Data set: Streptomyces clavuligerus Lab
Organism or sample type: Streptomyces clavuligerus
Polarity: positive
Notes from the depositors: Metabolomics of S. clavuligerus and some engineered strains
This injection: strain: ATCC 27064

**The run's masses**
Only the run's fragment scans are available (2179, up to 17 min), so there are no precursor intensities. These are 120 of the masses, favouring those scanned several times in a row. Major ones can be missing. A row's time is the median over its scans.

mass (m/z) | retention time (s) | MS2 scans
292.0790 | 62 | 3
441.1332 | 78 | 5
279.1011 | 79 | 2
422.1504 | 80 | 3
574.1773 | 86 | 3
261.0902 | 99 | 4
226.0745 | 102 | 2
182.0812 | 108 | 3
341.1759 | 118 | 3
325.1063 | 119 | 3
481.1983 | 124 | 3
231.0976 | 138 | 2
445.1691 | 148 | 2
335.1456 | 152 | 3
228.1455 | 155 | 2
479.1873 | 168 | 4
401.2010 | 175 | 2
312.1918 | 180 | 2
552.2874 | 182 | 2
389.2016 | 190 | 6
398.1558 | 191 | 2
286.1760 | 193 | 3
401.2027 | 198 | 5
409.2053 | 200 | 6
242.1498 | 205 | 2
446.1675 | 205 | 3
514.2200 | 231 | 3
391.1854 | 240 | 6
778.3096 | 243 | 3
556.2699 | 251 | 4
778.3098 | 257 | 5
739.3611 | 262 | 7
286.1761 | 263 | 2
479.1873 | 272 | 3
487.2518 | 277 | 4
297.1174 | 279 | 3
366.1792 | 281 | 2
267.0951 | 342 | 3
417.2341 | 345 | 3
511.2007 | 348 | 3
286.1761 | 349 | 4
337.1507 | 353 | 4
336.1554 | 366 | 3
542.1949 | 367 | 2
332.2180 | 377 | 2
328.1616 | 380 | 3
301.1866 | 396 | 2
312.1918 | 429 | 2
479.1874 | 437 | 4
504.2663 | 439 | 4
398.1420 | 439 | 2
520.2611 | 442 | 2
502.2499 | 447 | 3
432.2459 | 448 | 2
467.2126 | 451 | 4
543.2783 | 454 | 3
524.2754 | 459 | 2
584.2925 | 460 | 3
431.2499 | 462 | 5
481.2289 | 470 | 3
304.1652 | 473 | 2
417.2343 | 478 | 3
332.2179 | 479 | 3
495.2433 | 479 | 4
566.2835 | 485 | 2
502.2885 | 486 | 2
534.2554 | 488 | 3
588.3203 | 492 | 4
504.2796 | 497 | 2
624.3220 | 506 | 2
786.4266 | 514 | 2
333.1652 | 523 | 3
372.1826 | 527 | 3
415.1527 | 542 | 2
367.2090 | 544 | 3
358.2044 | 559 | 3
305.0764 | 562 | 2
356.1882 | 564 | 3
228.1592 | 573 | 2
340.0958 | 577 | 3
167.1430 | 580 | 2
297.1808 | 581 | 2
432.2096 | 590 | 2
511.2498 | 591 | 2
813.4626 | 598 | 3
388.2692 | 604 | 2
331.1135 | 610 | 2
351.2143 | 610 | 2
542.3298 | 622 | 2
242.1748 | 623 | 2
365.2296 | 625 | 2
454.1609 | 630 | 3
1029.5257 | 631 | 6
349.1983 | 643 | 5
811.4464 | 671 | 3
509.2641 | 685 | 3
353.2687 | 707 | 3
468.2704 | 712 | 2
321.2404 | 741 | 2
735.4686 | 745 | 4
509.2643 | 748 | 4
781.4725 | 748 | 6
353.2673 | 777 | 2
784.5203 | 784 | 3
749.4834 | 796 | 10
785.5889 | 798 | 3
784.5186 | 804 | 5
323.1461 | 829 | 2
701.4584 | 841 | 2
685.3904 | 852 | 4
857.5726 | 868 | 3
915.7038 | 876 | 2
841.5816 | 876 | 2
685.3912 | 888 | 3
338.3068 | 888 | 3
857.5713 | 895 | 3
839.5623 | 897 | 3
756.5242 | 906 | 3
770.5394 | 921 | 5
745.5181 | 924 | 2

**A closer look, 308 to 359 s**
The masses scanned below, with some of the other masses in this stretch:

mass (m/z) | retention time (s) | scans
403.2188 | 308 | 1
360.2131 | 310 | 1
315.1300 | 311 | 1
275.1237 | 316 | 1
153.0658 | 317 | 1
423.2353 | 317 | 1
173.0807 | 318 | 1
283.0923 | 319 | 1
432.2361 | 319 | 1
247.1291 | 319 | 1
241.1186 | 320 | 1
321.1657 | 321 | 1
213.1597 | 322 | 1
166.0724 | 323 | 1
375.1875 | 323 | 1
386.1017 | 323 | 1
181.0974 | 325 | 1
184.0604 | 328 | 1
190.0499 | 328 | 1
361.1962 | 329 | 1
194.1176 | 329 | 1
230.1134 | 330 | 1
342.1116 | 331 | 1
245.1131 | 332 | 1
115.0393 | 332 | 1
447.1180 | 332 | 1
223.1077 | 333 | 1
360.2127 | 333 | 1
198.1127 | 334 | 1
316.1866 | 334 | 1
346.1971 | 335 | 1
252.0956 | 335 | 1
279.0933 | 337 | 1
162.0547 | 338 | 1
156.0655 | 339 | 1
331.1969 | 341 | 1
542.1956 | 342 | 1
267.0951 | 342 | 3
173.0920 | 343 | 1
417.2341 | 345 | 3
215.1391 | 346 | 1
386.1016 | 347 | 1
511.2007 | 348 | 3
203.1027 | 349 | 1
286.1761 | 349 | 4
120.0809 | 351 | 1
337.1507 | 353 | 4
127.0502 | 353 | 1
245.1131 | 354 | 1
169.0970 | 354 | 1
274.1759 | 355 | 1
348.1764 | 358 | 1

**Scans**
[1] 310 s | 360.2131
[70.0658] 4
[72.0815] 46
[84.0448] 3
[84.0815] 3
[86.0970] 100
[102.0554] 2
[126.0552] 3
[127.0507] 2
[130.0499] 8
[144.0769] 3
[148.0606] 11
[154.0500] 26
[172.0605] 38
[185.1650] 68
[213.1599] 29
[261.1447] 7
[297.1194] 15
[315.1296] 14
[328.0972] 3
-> [M+H]+ of C16H29N3O6; a weak lead is Ile-Val-Glu, CCC(C)C(N)C(=O)NC(C(=O)NC(CCC(=O)O)C(=O)O)C(C)C or something close to it.
Peaks: 261.1447 C11H21N2O5+ loss of C5H9NO | 213.1599 C11H21N2O2+ | 185.1650 C10H21N2O+ | 172.0605 C7H10NO4+ | 154.0500 C7H8NO3+ | 148.0606 C5H10NO4+ | 130.0499 C5H8NO3+ | 86.0970 C5H12N+ | 72.0815 C4H10N+ | 70.0658 C4H8N+
Structure candidates for C16H29N3O6 [M+H]+, most likely first: Ile-Val-Glu, CCC(C)C(N)C(=O)NC(C(=O)NC(CCC(=O)O)C(=O)O)C(C)C 28% | Leu-Val-Glu, CC(C)CC(N)C(=O)NC(C(=O)NC(CCC(=O)O)C(=O)O)C(C)C 6% | Val-Ile-Glu, CCC(C)C(NC(=O)C(N)C(C)C)C(=O)NC(CCC(=O)O)C(=O)O 4% | not listed 62%

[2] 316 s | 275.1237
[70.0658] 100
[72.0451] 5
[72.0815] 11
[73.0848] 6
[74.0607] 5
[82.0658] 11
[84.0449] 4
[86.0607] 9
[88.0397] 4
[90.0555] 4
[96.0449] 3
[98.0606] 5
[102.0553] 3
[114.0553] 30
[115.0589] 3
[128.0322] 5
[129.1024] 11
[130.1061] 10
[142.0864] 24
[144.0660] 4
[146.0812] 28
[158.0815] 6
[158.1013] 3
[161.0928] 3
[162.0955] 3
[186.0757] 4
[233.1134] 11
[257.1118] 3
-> Ion C11H19N2O6+, likely [M+H]+ of C11H18N2O6; structure open.
Peaks: 233.1134 C9H17N2O5+ loss of C2H2O | 186.0757 C8H12NO4+ loss of C3H7NO2 | 158.0815 C7H12NO3+ | 146.0812 C6H12NO3+ | 142.0864 C7H12NO2+ | 129.1024 C6H13N2O+ | 114.0553 C5H8NO2+ | 98.0606 C5H8NO+ | 90.0555 C3H8NO2+ | 86.0607 C4H8NO+ | 84.0449 C4H6NO+ | 82.0658 C5H8N+ | 74.0607 C3H8NO+ | 72.0815 C4H10N+ | 72.0451 C3H6NO+ | 70.0658 C4H8N+

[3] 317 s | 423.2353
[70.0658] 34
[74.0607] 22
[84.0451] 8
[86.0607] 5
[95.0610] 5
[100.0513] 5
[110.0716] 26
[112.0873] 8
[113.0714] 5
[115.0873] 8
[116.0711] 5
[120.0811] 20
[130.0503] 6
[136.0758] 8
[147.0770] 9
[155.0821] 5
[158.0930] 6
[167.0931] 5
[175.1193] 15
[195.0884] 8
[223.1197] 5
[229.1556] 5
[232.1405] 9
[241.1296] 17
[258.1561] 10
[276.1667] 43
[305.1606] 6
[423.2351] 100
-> [M+H]+ of C19H30N6O5; a weak lead is Thr-Arg-Phe, CC(O)C(N)C(=O)NC(CCCN=C(N)N)C(=O)NC(Cc1ccccc1)C(=O)O or something close to it.
Peaks: 423.2351 C19H31N6O5+ precursor | 305.1606 C15H21N4O3+ | 276.1667 C10H22N5O4+ | 258.1561 C10H20N5O3+ | 241.1296 C10H17N4O3+ | 232.1405 C8H18N5O3+ | 229.1556 C11H21N2O3+ | 223.1197 C10H15N4O2+ | 195.0884 C8H11N4O2+ | 175.1193 C6H15N4O2+ | 167.0931 C7H11N4O+ | 158.0930 C6H12N3O2+ | 155.0821 C7H11N2O2+ | 147.0770 C5H11N2O3+ | 136.0758 C8H10NO+ | 130.0503 C5H8NO3+ | 120.0811 C8H10N+ | 116.0711 C5H10NO2+ | 115.0873 C5H11N2O+ | 113.0714 C5H9N2O+ | 112.0873 C5H10N3+ | 110.0716 C5H8N3+ | 100.0513 C3H6N3O+ | 95.0610 C5H7N2+ | 86.0607 C4H8NO+ | 84.0451 C4H6NO+ | 74.0607 C3H8NO+ | 70.0658 C4H8N+
Structure candidates for C19H30N6O5 [M+H]+, most likely first: Thr-Arg-Phe, CC(O)C(N)C(=O)NC(CCCN=C(N)N)C(=O)NC(Cc1ccccc1)C(=O)O 42% | not listed 58%

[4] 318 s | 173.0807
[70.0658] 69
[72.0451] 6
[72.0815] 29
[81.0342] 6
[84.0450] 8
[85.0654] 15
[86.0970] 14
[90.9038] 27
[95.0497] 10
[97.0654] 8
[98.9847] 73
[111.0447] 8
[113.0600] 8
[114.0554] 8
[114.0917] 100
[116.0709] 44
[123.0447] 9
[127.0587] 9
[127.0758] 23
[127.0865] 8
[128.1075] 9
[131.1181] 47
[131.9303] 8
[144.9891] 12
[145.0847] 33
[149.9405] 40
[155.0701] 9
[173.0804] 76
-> Precursor loses CH2O2 to 127.0758. By mass alone: 155.0701 C8H11O3+, 127.0865 C6H11N2O+, 127.0758 C7H11O2+, 116.0709 C5H10NO2+, 114.0554 C5H8NO2+, 113.0600 C6H9O2+, 111.0447 C6H7O2+, 97.0654 C6H9O+, 95.0497 C6H7O+, 85.0654 C5H9O+.

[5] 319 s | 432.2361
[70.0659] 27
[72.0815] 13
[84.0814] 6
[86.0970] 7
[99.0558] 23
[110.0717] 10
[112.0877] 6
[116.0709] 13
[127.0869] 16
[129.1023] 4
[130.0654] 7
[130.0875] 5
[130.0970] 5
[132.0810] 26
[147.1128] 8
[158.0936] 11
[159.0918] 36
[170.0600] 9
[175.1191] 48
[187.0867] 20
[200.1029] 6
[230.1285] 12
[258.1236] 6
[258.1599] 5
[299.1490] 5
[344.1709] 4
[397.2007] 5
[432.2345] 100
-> [M+H]+ of C20H29N7O4; a weak lead is CC(N)C(=O)NC(Cc1c[nH]c2ccccc12)C(=O)NC(CCCN=C(N)N)C(=O)O or something close to it.
Peaks: 432.2345 C20H30N7O4+ precursor | 299.1490 C14H17N7O+• | 258.1599 C15H20N3O+ | 258.1236 C14H16N3O2+ | 230.1285 C13H16N3O+ | 200.1029 C8H14N3O3+ | 187.0867 C11H11N2O+ | 175.1191 C6H15N4O2+ | 170.0600 C11H8NO+ | 159.0918 C10H11N2+ | 147.1128 C6H15N2O2+ | 132.0810 C9H10N+ | 130.0970 C5H12N3O+ | 130.0875 C6H12NO2+ | 130.0654 C9H8N+ | 129.1023 C6H13N2O+ | 127.0869 C6H11N2O+ | 116.0709 C5H10NO2+ | 112.0877 C5H10N3+ | 110.0717 C5H8N3+ | 99.0558 C4H7N2O+ | 86.0970 C5H12N+ | 84.0814 C5H10N+ | 72.0815 C4H10N+ | 70.0659 C4H8N+

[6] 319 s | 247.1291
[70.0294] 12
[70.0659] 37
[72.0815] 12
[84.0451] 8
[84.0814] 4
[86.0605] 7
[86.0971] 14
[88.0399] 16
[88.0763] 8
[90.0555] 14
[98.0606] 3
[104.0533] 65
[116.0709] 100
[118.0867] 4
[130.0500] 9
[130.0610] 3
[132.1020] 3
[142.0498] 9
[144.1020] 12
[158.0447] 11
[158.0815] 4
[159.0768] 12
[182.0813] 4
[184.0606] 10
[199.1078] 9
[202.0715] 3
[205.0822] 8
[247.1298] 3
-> Ion C10H19N2O5+, likely [M+H]+ of C10H18N2O5; structure open.
Peaks: 247.1298 C10H19N2O5+ precursor | 205.0822 C7H13N2O5+ loss of C3H6 | 199.1078 C9H15N2O3+ loss of CH4O2 | 184.0606 C8H10NO4+ | 159.0768 C6H11N2O3+ loss of C4H8O2 | 158.0447 C6H8NO4+ loss of C4H11NO | 144.1020 C7H14NO2+ | 142.0498 C6H8NO3+ | 130.0500 C5H8NO3+ | 118.0867 C5H12NO2+ | 116.0709 C5H10NO2+ | 90.0555 C3H8NO2+ | 88.0763 C4H10NO+ | 88.0399 C3H6NO2+ | 86.0971 C5H12N+ | 86.0605 C4H8NO+ | 84.0451 C4H6NO+ | 72.0815 C4H10N+ | 70.0659 C4H8N+ | 70.0294 C3H4NO+

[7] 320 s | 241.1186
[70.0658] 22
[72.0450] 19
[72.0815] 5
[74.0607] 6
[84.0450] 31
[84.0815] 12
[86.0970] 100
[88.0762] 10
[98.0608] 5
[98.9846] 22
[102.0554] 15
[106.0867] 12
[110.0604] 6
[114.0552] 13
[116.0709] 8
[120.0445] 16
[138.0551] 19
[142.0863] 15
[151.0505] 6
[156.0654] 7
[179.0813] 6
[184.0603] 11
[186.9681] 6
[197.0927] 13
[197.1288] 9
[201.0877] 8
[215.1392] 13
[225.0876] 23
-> Ion formula probably C11H17N2O4+.
Peaks: 225.0876 C10H13N2O4+ loss of CH4 | 201.0877 C8H13N2O4+ loss of C3H4 | 197.1288 C10H17N2O2+ loss of CO2 | 197.0927 C9H13N2O3+ loss of C2H4O | 184.0603 C8H10NO4+ loss of C3H7N | 179.0813 C9H11N2O2+ loss of C2H6O2 | 156.0654 C7H10NO3+ loss of C4H7NO | 151.0505 C7H7N2O2+ loss of C4H10O2 | 142.0863 C7H12NO2+ loss of C4H5NO2 | 138.0551 C7H8NO2+ | 120.0445 C7H6NO+ | 116.0709 C5H10NO2+ | 114.0552 C5H8NO2+ | 110.0604 C6H8NO+ | 106.0867 C4H12NO2+ | 102.0554 C4H8NO2+ | 98.0608 C5H8NO+ | 88.0762 C4H10NO+ | 86.0970 C5H12N+ | 84.0815 C5H10N+ | 84.0450 C4H6NO+ | 74.0607 C3H8NO+ | 72.0815 C4H10N+ | 72.0450 C3H6NO+ | 70.0658 C4H8N+

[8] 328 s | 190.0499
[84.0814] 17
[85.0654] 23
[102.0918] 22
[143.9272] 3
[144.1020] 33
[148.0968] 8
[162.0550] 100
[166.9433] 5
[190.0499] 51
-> Ion formula probably C10H8NO3+. This spectrum alone may not be enough to confirm it.
Peaks: 190.0499 C10H8NO3+ precursor | 162.0550 C9H8NO2+ loss of CO
Structure candidates for C10H7NO3 [M+H]+, most likely first: Kynurenic acid, O=C(O)c1cc(=O)c2ccccc2[nH]1 38% | 8-hydroxy-2-quinolinecarboxylic acid, O=C(O)c1ccc2cccc(O)c2n1 4% | not listed 58%

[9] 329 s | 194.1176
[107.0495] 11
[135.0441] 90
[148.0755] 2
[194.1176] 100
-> [M]+ of C11H16NO2; a weak lead is (4-carboxyphenyl)methyl-trimethylazanium, C[N+](C)(C)Cc1ccc(C(=O)O)cc1 or something close to it.
Peaks: 194.1176 C11H16NO2+ precursor | 135.0441 C8H7O2+ loss of C3H9N | 107.0495 C7H7O+ loss of C4H9NO
Structure candidates for C11H16NO2 [M]+, most likely first: (4-carboxyphenyl)methyl-trimethylazanium, C[N+](C)(C)Cc1ccc(C(=O)O)cc1 34% | (3-carboxyphenyl)methyl-trimethylazanium, C[N+](C)(C)Cc1cccc(C(=O)O)c1 6% | not listed 60%

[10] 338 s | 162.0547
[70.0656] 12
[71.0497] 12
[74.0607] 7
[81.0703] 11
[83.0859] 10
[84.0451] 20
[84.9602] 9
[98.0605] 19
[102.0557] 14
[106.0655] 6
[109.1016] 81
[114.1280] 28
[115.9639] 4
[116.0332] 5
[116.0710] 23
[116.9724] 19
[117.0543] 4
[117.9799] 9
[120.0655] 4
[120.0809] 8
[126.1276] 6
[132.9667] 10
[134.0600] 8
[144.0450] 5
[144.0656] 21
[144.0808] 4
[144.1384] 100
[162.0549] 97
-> Ion formula probably C9H8NO2+. This spectrum alone may not be enough to confirm it. Much of the strong signal is not assigned to this ion.

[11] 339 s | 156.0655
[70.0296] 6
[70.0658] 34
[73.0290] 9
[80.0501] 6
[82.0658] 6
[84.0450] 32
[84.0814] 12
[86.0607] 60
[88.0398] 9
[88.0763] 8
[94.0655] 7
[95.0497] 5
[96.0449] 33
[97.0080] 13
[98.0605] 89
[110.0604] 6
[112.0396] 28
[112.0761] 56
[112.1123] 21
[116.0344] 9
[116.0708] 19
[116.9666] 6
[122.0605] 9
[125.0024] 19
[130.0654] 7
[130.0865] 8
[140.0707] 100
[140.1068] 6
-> Composition C7H10NO3+; not identified further.
Peaks: 116.0344 C4H6NO3+ loss of C3H4 | 112.0761 C6H10NO+ loss of CO2 | 112.0396 C5H6NO2+ loss of C2H4O | 110.0604 C6H8NO+ loss of CH2O2 | 98.0605 C5H8NO+ loss of C2H2O2 | 96.0449 C5H6NO+ loss of C2H4O2 | 95.0497 C6H7O+ loss of CH3NO2 | 94.0655 C6H8N+ loss of CH2O3 | 88.0398 C3H6NO2+ loss of C4H4O | 86.0607 C4H8NO+ loss of C3H2O2 | 84.0814 C5H10N+ loss of C2O3 | 84.0450 C4H6NO+ loss of C3H4O2 | 82.0658 C5H8N+ loss of C2H2O3 | 80.0501 C5H6N+ loss of C2H4O3 | 73.0290 C3H5O2+ loss of C4H5NO | 70.0658 C4H8N+ loss of C3H2O3 | 70.0296 C3H4NO+ loss of C4H6O2

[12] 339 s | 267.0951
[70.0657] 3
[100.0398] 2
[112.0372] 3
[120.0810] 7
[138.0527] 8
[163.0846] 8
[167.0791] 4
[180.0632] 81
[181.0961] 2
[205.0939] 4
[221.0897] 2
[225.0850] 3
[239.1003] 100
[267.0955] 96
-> Ion C10H16N2NaO5+, likely [M+Na]+ of C10H16N2O5; structure open. This ion alone may not settle the call.
Peaks: 267.0955 C10H16N2NaO5+ precursor | 239.1003 C9H16N2NaO4+ loss of CO | 180.0632 C7H11NNaO3+ loss of C3H5NO2 | 167.0791 C6H12N2NaO2+ | 163.0846 C7H12N2NaO+ | 138.0527 C5H9NNaO2+ | 120.0810 C8H10N+

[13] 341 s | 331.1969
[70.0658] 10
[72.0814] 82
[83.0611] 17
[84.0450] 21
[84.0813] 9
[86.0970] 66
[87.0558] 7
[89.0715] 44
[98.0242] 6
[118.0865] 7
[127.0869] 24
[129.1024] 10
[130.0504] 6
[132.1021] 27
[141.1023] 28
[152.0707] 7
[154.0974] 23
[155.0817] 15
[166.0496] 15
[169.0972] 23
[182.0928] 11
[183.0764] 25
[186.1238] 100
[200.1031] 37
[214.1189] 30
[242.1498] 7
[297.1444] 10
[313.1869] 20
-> [M+H]+ of C14H26N4O5; a weak lead is Asn-Val-Val, CC(C)C(NC(=O)C(NC(=O)C(N)CC(N)=O)C(C)C)C(=O)O or something close to it.
Peaks: 313.1869 C14H25N4O4+ loss of H2O | 242.1498 C11H20N3O3+ loss of C3H7NO2 | 214.1189 C9H16N3O3+ | 200.1031 C8H14N3O3+ | 186.1238 C8H16N3O2+ | 183.0764 C8H11N2O3+ | 182.0928 C8H12N3O2+ | 169.0972 C8H13N2O2+ | 166.0496 C8H8NO3+ | 155.0817 C7H11N2O2+ | 154.0974 C7H12N3O+ | 152.0707 C8H10NO2+ | 141.1023 C7H13N2O+ | 132.1021 C6H14NO2+ | 130.0504 C5H8NO3+ | 129.1024 C6H13N2O+ | 127.0869 C6H11N2O+ | 118.0865 C5H12NO2+ | 98.0242 C4H4NO2+ | 89.0715 C3H9N2O+ | 87.0558 C3H7N2O+ | 86.0970 C5H12N+ | 84.0813 C5H10N+ | 84.0450 C4H6NO+ | 83.0611 C4H7N2+ | 72.0814 C4H10N+ | 70.0658 C4H8N+
Structure candidates for C14H26N4O5 [M+H]+, most likely first: Asn-Val-Val, CC(C)C(NC(=O)C(NC(=O)C(N)CC(N)=O)C(C)C)C(=O)O 35% | Gln-Ala-Leu, CC(C)CC(NC(=O)C(C)NC(=O)C(N)CCC(N)=O)C(=O)O 4% | not listed 61%

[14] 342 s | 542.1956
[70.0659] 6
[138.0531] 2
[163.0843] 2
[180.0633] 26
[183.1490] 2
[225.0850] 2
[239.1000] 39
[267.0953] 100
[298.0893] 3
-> Formula candidates: C27H32N3O7S+ 0.26.

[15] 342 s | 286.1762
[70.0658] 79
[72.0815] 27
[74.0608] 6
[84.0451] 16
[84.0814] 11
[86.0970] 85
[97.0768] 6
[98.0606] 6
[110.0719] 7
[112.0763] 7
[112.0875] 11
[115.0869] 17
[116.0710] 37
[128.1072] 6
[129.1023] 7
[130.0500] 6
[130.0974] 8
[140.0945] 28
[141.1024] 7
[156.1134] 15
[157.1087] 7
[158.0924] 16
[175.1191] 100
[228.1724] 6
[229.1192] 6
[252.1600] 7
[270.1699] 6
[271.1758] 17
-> Ion C13H24N3O4+, likely [M+H]+ of C13H23N3O4; structure open.
Peaks: 229.1192 C10H17N2O4+ loss of C3H7N | 158.0924 C6H12N3O2+ | 156.1134 C7H14N3O+ | 141.1024 C7H13N2O+ | 130.0974 C5H12N3O+ | 130.0500 C5H8NO3+ | 129.1023 C6H13N2O+ | 128.1072 C7H14NO+ | 116.0710 C5H10NO2+ | 115.0869 C5H11N2O+ | 112.0875 C5H10N3+ | 112.0763 C6H10NO+ | 110.0719 C5H8N3+ | 98.0606 C5H8NO+ | 97.0768 C5H9N2+ | 86.0970 C5H12N+ | 84.0814 C5H10N+ | 84.0451 C4H6NO+ | 74.0608 C3H8NO+ | 72.0815 C4H10N+ | 70.0658 C4H8N+

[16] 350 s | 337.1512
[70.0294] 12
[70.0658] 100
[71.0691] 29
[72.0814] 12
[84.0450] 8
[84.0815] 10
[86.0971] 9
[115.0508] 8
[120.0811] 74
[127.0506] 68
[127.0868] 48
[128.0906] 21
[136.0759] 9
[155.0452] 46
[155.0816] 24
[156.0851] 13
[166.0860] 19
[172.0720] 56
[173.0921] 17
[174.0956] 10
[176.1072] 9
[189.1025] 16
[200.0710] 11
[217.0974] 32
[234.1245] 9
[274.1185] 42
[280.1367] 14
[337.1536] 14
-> [M+H]+ of C15H20N4O5; a weak lead is Gly-Asn-Phe, NCC(=O)NC(CC(N)=O)C(=O)NC(Cc1ccccc1)C(=O)O or something close to it.
Peaks: 337.1536 C15H21N4O5+ precursor | 274.1185 C14H16N3O3+ loss of CH5NO2 | 234.1245 C12H16N3O2+ | 217.0974 C12H13N2O2+ | 200.0710 C12H10NO2+ | 189.1025 C11H13N2O+ | 176.1072 C11H14NO+ | 173.0921 C7H13N2O3+ | 172.0720 C6H10N3O3+ | 166.0860 C9H12NO2+ | 155.0816 C7H11N2O2+ | 155.0452 C6H7N2O3+ | 136.0759 C8H10NO+ | 127.0868 C6H11N2O+ | 127.0506 C5H7N2O2+ | 120.0811 C8H10N+ | 115.0508 C4H7N2O2+ | 86.0971 C5H12N+ | 84.0815 C5H10N+ | 84.0450 C4H6NO+ | 72.0814 C4H10N+ | 70.0658 C4H8N+ | 70.0294 C3H4NO+

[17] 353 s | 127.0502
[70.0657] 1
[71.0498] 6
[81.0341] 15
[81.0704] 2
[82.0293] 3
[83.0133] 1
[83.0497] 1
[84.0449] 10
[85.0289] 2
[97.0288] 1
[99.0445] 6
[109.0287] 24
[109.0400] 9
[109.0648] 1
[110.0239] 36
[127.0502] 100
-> Composition C5H7N2O2+; not identified further.
Peaks: 127.0502 C5H7N2O2+ precursor | 110.0239 C5H4NO2+ loss of NH3 | 109.0400 C5H5N2O+ loss of H2O | 85.0289 C4H5O2+ loss of CH2N2 | 84.0449 C4H6NO+ loss of HNCO | 82.0293 C4H4NO+ loss of CH3NO | 71.0498 C4H7O+ loss of CN2O

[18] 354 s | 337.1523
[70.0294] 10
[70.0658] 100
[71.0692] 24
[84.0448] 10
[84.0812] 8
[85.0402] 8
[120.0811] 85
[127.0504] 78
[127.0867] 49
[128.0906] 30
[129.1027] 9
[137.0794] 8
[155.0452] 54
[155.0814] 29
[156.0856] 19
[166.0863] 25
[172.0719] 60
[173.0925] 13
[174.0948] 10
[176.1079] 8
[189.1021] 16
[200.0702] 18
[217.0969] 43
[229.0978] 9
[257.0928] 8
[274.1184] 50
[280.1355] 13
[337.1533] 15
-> [M+H]+ of C15H20N4O5; a weak lead is Gly-Asn-Phe, NCC(=O)NC(CC(N)=O)C(=O)NC(Cc1ccccc1)C(=O)O or something close to it.
Peaks: 337.1533 C15H21N4O5+ precursor | 274.1184 C14H16N3O3+ loss of CH5NO2 | 257.0928 C14H13N2O3+ | 229.0978 C13H13N2O2+ | 217.0969 C12H13N2O2+ | 200.0702 C12H10NO2+ | 189.1021 C11H13N2O+ | 176.1079 C11H14NO+ | 173.0925 C7H13N2O3+ | 172.0719 C6H10N3O3+ | 166.0863 C9H12NO2+ | 155.0814 C7H11N2O2+ | 155.0452 C6H7N2O3+ | 129.1027 C6H13N2O+ | 127.0867 C6H11N2O+ | 127.0504 C5H7N2O2+ | 120.0811 C8H10N+ | 85.0402 C3H5N2O+ | 84.0812 C5H10N+ | 84.0448 C4H6NO+ | 70.0658 C4H8N+ | 70.0294 C3H4NO+

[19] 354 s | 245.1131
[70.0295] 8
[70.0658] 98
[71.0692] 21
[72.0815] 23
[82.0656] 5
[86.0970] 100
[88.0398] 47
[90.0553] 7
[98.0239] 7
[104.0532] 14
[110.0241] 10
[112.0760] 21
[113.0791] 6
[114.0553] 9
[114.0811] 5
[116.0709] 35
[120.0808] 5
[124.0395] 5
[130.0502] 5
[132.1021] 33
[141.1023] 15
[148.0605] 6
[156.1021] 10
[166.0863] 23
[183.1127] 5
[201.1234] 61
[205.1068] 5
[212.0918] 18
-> Composition C10H17N2O5+; not identified further.
Peaks: 205.1068 C9H17O5+ loss of CN2 | 201.1234 C9H17N2O3+ loss of CO2 | 183.1127 C9H15N2O2+ loss of CH2O3 | 166.0863 C9H12NO2+ loss of CH5NO3 | 156.1021 C8H14NO2+ loss of C2H3NO3 | 148.0605 C5H10NO4+ loss of C5H7NO | 141.1023 C7H13N2O+ | 132.1021 C6H14NO2+ | 130.0502 C5H8NO3+ | 124.0395 C6H6NO2+ | 120.0808 C8H10N+ | 116.0709 C5H10NO2+ | 114.0553 C5H8NO2+ | 112.0760 C6H10NO+ | 110.0241 C5H4NO2+ | 98.0239 C4H4NO2+ | 90.0553 C3H8NO2+ | 88.0398 C3H6NO2+ | 86.0970 C5H12N+ | 82.0656 C5H8N+ | 72.0815 C4H10N+ | 70.0658 C4H8N+ | 70.0295 C3H4NO+

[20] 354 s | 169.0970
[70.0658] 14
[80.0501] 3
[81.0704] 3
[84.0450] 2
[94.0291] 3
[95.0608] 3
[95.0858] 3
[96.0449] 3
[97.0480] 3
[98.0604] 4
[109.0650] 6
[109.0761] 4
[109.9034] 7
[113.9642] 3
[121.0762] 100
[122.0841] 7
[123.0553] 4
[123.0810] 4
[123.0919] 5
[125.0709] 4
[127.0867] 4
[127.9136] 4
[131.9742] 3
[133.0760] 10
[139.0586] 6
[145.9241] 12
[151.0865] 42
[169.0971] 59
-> Ion C8H13N2O2+, likely [M+H]+ of C8H12N2O2; structure open.
Peaks: 169.0971 C8H13N2O2+ precursor | 151.0865 C8H11N2O+ loss of H2O | 133.0760 C8H9N2+ loss of 2 H2O | 127.0867 C6H11N2O+ loss of C2H2O | 125.0709 C6H9N2O+ loss of C2H4O | 123.0919 C7H11N2+ loss of CH2O2 | 123.0553 C6H7N2O+ loss of C2H6O | 121.0762 C7H9N2+ loss of CH4O2 | 109.0761 C6H9N2+ loss of C2H4O2 | 109.0650 C7H9O+ loss of CH4N2O | 98.0604 C5H8NO+ loss of C3H5NO | 70.0658 C4H8N+ loss of C4H5NO2
Structure candidates for C8H12N2O2 [M+H]+, most likely first: 2-[5-(2-hydroxyethyl)pyrazin-2-yl]ethanol, OCCc1cnc(CCO)cn1 23% | 2-[6-(2-hydroxyethyl)pyrazin-2-yl]ethanol, OCCc1cncc(CCO)n1 15% | 2-[3-(2-hydroxyethyl)pyrazin-2-yl]ethanol, OCCc1nccnc1CCO 4% | not listed 58%

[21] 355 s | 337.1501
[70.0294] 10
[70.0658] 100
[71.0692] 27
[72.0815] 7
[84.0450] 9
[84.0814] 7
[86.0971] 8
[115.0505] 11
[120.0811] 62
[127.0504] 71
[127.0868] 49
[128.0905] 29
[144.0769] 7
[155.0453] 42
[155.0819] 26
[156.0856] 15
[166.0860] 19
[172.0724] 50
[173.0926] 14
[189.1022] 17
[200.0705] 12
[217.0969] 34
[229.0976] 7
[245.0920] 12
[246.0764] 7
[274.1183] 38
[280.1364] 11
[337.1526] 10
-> [M+H]+ of C15H20N4O5; a weak lead is Gly-Asn-Phe, NCC(=O)NC(CC(N)=O)C(=O)NC(Cc1ccccc1)C(=O)O or something close to it.
Peaks: 337.1526 C15H21N4O5+ precursor | 274.1183 C14H16N3O3+ loss of CH5NO2 | 246.0764 C13H12NO4+ loss of C2H9N3O | 245.0920 C13H13N2O3+ loss of C2H8N2O2 | 229.0976 C13H13N2O2+ | 217.0969 C12H13N2O2+ | 200.0705 C12H10NO2+ | 189.1022 C11H13N2O+ | 173.0926 C7H13N2O3+ | 172.0724 C6H10N3O3+ | 166.0860 C9H12NO2+ | 155.0819 C7H11N2O2+ | 155.0453 C6H7N2O3+ | 144.0769 C5H10N3O2+ | 127.0868 C6H11N2O+ | 127.0504 C5H7N2O2+ | 120.0811 C8H10N+ | 115.0505 C4H7N2O2+ | 86.0971 C5H12N+ | 84.0814 C5H10N+ | 84.0450 C4H6NO+ | 72.0815 C4H10N+ | 70.0658 C4H8N+ | 70.0294 C3H4NO+

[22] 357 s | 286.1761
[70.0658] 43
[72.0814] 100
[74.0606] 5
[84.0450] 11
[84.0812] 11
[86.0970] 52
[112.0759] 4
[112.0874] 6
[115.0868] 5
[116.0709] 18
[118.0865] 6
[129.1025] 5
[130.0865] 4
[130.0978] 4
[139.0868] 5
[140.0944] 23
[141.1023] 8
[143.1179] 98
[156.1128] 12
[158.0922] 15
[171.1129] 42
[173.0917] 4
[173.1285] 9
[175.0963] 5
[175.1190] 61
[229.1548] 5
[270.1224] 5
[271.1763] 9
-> Ion C13H24N3O4+, likely [M+H]+ of C13H23N3O4; structure open. A better scan would help confirm this.
Peaks: 229.1548 C11H21N2O3+ loss of C2H3NO | 175.0963 C8H15O4+ | 173.1285 C8H17N2O2+ | 173.0917 C7H13N2O3+ | 171.1129 C8H15N2O2+ | 158.0922 C6H12N3O2+ | 156.1128 C7H14N3O+ | 143.1179 C7H15N2O+ | 141.1023 C7H13N2O+ | 139.0868 C7H11N2O+ | 130.0865 C6H12NO2+ | 129.1025 C6H13N2O+ | 118.0865 C5H12NO2+ | 116.0709 C5H10NO2+ | 115.0868 C5H11N2O+ | 112.0874 C5H10N3+ | 86.0970 C5H12N+ | 84.0812 C5H10N+ | 84.0450 C4H6NO+ | 74.0606 C3H8NO+ | 72.0814 C4H10N+ | 70.0658 C4H8N+

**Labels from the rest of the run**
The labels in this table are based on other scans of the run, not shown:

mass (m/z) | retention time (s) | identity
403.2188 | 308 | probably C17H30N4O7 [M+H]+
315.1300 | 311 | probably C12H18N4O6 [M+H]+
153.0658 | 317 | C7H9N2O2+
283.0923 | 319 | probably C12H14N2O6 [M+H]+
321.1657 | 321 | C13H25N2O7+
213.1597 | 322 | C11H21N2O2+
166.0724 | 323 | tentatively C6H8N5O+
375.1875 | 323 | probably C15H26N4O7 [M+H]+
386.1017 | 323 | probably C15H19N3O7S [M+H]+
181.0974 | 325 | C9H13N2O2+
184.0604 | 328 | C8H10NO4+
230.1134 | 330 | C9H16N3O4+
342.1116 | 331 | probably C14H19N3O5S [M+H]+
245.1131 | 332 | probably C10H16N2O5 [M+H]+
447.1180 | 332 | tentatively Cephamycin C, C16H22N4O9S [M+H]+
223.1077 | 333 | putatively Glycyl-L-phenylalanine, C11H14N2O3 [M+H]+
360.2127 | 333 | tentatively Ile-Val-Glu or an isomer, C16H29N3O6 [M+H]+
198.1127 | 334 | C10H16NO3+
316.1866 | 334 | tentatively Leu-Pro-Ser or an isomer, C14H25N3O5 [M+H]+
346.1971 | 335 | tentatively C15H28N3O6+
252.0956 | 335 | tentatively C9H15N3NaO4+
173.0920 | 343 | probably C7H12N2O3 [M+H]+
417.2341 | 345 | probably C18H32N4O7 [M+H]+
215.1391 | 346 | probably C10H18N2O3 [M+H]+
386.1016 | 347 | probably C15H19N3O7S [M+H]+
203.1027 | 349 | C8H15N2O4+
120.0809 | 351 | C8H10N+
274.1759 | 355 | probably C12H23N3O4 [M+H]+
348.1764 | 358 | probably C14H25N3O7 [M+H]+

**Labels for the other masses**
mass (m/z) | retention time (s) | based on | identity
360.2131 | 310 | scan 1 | tentatively Ile-Val-Glu or an isomer, C16H29N3O6 [M+H]+
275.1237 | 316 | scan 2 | probably C11H18N2O6 [M+H]+
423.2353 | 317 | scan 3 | tentatively Thr-Arg-Phe or an isomer, C19H30N6O5 [M+H]+
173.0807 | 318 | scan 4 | unlabelled
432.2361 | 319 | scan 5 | tentatively CC(N)C(=O)NC(Cc1c[nH]c2ccccc12)C(=O)NC(CCCN=C(N)N)C(=O)O or an isomer, C20H29N7O4 [M+H]+
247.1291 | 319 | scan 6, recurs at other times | probably C10H18N2O5 [M+H]+ (perhaps background, or a peak's tail)
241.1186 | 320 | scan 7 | tentatively C11H17N2O4+
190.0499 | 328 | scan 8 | tentatively C10H8NO3+
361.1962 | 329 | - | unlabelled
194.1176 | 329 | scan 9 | tentatively (4-carboxyphenyl)methyl-trimethylazanium or an isomer, C11H16NO2 [M]+, usually a lab contaminant
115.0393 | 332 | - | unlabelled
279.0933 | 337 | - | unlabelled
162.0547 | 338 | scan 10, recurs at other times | tentatively C9H8NO2+ (the spectrum may be mixed) (perhaps background, or a peak's tail)
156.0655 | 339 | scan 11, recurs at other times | C7H10NO3+ (perhaps background, or a peak's tail)
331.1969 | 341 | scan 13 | tentatively Asn-Val-Val or an isomer, C14H26N4O5 [M+H]+
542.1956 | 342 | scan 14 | unlabelled
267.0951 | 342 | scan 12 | probably C10H16N2O5 [M+Na]+
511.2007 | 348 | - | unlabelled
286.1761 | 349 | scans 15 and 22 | probably C13H23N3O4 [M+H]+
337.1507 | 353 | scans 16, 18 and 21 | tentatively Gly-Asn-Phe or an isomer, C15H20N4O5 [M+H]+
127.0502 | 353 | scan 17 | C5H7N2O2+
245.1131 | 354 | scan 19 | C10H17N2O5+
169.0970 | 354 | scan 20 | probably C8H12N2O2 [M+H]+